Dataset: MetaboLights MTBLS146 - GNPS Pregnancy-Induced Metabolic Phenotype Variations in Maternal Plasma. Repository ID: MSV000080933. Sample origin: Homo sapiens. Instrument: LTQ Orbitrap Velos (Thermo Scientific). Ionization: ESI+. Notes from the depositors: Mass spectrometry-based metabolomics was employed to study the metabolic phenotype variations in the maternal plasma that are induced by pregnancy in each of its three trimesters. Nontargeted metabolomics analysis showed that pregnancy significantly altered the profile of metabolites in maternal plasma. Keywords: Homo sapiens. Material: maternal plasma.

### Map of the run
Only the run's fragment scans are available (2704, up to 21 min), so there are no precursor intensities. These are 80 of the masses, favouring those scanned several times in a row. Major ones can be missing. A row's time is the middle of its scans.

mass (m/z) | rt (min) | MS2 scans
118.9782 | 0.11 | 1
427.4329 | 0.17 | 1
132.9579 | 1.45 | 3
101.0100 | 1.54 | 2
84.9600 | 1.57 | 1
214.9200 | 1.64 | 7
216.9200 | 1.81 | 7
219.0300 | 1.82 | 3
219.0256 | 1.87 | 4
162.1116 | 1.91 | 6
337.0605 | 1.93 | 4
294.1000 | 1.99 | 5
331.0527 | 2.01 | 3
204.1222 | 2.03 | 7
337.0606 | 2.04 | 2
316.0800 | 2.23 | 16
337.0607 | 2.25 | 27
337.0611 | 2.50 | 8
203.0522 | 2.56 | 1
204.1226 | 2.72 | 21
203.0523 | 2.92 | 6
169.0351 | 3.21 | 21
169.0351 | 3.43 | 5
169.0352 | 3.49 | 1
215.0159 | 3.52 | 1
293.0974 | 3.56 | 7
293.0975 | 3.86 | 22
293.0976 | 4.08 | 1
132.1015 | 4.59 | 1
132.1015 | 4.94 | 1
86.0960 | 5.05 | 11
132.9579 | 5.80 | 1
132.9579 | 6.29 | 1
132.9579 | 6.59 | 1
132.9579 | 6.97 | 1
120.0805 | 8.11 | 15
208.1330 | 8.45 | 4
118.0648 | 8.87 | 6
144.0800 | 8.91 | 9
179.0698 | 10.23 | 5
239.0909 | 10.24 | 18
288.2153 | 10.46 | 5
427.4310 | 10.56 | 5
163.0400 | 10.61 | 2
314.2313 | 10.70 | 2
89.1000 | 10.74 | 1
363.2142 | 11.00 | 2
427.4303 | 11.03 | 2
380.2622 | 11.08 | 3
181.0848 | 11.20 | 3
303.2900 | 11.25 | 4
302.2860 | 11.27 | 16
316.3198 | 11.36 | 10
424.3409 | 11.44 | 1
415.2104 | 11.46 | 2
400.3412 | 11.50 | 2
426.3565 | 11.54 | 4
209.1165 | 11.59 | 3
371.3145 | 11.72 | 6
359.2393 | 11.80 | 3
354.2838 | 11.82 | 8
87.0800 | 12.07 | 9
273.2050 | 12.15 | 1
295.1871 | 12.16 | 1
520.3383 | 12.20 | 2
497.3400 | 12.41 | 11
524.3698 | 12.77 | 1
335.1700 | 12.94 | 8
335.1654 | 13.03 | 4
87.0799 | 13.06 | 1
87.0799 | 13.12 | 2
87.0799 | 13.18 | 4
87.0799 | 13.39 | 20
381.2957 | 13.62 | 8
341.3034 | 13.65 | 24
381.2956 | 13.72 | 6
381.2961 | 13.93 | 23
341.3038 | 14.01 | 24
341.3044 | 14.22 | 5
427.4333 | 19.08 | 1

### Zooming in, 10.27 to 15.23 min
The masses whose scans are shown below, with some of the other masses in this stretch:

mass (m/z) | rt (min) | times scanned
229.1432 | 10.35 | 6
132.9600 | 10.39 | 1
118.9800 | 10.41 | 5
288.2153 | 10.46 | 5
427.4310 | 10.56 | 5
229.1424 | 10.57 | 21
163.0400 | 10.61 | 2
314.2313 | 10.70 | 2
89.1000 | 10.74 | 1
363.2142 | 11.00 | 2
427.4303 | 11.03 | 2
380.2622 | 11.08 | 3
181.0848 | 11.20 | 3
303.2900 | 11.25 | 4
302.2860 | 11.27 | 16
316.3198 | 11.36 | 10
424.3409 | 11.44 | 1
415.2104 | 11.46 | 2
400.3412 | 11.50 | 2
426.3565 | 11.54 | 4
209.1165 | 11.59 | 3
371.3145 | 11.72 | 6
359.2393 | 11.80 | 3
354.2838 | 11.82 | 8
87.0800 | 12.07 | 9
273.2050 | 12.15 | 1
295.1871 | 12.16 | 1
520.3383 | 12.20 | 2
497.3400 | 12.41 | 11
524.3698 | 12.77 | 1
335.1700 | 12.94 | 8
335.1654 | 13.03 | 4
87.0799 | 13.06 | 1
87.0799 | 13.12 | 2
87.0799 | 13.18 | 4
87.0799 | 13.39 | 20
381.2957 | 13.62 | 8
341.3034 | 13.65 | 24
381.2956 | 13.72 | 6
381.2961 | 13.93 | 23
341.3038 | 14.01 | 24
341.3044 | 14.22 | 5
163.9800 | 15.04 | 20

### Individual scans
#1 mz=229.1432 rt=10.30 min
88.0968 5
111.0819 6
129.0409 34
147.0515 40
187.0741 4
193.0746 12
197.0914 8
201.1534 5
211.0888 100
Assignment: Tentative composition C12H21O4+. A better scan would help confirm this. Much of the strong signal is not assigned to this ion.

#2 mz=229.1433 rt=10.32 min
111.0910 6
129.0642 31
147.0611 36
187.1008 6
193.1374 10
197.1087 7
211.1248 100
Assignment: Tentative composition C12H21O4+. A better scan would help confirm this. Much of the strong signal is not assigned to this ion.

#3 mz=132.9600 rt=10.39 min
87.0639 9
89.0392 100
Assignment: Reads as inorganic or metal-containing ion. A better scan would help confirm this. Confidence 0.78.

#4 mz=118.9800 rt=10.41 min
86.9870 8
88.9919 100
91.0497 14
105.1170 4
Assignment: Reads as inorganic or metal-containing ion. A better scan would help confirm this. Confidence 0.78.

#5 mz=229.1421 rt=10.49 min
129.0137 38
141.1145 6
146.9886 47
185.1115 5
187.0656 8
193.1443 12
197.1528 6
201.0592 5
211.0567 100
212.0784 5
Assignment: Tentative composition C12H21O4+. A better scan would help confirm this. Much of the strong signal is not assigned to this ion.

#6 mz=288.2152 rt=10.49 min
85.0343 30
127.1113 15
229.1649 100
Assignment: Tentative composition C15H30NO4+. A better scan would help confirm this. Much of the strong signal is not assigned to this ion.

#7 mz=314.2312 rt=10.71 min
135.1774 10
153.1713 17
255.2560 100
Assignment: Tentative composition C17H32NO4+. A better scan would help confirm this. Much of the strong signal is not assigned to this ion.

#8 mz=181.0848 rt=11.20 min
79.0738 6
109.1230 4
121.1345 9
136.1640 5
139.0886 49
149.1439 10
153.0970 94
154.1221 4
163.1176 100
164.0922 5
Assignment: Tentative composition C10H13O3+. A better scan would help confirm this. Much of the strong signal is not assigned to this ion.

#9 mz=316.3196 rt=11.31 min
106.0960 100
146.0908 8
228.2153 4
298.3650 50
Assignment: Tentative composition C19H42NO2+. A better scan would help confirm this. Much of the strong signal is not assigned to this ion.

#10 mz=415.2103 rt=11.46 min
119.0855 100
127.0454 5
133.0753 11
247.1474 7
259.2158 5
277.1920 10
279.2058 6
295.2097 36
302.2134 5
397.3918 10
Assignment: Tentative composition C24H31O6+. A better scan would help confirm this. Confidence 0.74.
Annotated peaks: 247.1474 C19H19+; 119.0855 C9H11+

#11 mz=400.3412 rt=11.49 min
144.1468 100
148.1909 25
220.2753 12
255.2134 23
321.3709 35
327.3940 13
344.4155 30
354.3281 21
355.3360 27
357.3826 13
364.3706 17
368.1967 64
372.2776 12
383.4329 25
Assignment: Tentative composition C23H46NO4+. A better scan would help confirm this. Much of the strong signal is not assigned to this ion.

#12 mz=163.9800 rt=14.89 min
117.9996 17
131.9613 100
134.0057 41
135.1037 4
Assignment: Reads as inorganic or metal-containing ion. A better scan would help confirm this. Confidence 0.78.

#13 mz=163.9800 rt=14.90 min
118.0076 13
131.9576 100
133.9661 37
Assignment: Reads as inorganic or metal-containing ion. A better scan would help confirm this. Confidence 0.78.

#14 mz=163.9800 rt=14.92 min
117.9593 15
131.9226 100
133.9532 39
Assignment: Reads as inorganic or metal-containing ion. Confidence 0.80.

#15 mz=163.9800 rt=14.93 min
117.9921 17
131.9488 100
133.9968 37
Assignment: Reads as inorganic or metal-containing ion. A better scan would help confirm this. Confidence 0.78.

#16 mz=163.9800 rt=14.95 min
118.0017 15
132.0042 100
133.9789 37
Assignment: Reads as inorganic or metal-containing ion. A better scan would help confirm this. Confidence 0.78.

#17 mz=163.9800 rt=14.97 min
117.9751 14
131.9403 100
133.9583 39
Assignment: Reads as inorganic or metal-containing ion. A better scan would help confirm this. Confidence 0.78.

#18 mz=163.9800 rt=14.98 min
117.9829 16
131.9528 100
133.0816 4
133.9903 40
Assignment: Reads as inorganic or metal-containing ion. A better scan would help confirm this. Confidence 0.78.

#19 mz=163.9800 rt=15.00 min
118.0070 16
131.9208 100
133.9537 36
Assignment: Reads as inorganic or metal-containing ion. Confidence 0.80.

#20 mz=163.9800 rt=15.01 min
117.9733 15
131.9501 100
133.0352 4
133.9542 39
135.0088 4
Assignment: Reads as inorganic or metal-containing ion. A better scan would help confirm this. Confidence 0.78.

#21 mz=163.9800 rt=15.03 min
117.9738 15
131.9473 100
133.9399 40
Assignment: Reads as inorganic or metal-containing ion. A better scan would help confirm this. Confidence 0.78.

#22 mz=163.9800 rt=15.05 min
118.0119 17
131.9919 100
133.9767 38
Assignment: Probably not a sample metabolite as such: chromium adduct ion, CrC5H6NO2+. A better scan would help confirm this. Confidence 0.69.

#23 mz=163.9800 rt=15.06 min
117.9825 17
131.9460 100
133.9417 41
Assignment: Reads as inorganic or metal-containing ion. A better scan would help confirm this. Confidence 0.78.

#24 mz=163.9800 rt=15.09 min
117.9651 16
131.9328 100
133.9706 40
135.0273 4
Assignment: Reads as inorganic or metal-containing ion. Confidence 0.80.

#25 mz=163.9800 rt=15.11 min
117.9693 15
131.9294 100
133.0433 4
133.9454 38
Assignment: Reads as inorganic or metal-containing ion. Confidence 0.80.

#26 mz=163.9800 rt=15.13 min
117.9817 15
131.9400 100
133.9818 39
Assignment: Reads as inorganic or metal-containing ion. A better scan would help confirm this. Confidence 0.78.

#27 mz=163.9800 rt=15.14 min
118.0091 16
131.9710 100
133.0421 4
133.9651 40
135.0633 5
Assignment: Reads as inorganic or metal-containing ion. A better scan would help confirm this. Confidence 0.78.

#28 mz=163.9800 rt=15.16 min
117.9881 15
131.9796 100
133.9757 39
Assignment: Reads as inorganic or metal-containing ion. A better scan would help confirm this. Confidence 0.78.

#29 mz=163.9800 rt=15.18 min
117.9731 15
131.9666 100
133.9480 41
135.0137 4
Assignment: Reads as inorganic or metal-containing ion. A better scan would help confirm this. Confidence 0.78.

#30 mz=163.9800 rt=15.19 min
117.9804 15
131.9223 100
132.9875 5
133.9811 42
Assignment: Reads as inorganic or metal-containing ion. Confidence 0.80.

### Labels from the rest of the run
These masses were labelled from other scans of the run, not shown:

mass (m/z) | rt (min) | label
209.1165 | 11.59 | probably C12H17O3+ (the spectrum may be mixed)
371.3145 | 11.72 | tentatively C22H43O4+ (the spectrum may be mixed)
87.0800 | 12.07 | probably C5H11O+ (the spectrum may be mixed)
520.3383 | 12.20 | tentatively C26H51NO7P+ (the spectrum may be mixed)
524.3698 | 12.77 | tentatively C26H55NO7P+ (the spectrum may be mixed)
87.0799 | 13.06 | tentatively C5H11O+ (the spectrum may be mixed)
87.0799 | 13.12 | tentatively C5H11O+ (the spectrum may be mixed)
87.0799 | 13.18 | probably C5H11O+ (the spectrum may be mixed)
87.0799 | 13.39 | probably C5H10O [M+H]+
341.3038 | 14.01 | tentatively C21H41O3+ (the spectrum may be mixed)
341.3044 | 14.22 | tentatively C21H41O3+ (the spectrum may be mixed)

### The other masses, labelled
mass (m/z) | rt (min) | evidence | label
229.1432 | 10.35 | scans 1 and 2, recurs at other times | tentatively C12H21O4+ (the spectrum may be mixed) (perhaps background, or a peak's tail)
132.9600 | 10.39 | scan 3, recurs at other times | probably an inorganic or metal-containing ion (perhaps background, or a peak's tail)
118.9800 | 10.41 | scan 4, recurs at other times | probably an inorganic or metal-containing ion (perhaps background, or a peak's tail)
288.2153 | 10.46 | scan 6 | tentatively C15H30NO4+ (the spectrum may be mixed)
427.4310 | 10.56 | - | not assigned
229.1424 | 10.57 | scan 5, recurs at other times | tentatively C12H21O4+ (the spectrum may be mixed) (perhaps background, or a peak's tail)
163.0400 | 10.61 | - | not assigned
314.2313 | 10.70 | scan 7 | tentatively C17H32NO4+ (the spectrum may be mixed)
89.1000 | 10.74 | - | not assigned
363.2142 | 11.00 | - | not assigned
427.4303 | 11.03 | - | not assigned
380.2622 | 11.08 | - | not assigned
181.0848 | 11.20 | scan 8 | tentatively C10H13O3+ (the spectrum may be mixed)
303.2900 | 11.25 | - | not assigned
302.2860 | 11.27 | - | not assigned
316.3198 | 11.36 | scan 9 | tentatively C19H42NO2+ (the spectrum may be mixed)
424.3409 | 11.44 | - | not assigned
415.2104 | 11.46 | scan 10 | tentatively C24H31O6+
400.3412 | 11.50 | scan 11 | tentatively C23H46NO4+ (the spectrum may be mixed)
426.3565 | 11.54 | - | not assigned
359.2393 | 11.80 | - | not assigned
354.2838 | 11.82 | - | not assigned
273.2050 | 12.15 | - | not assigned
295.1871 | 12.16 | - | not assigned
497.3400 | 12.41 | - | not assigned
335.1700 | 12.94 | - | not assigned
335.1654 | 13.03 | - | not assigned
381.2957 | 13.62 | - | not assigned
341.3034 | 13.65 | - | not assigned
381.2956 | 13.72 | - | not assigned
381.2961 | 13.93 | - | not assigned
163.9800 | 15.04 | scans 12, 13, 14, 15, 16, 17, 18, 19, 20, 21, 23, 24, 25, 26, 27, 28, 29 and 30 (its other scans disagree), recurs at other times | probably an inorganic or metal-containing ion (perhaps background, or a peak's tail)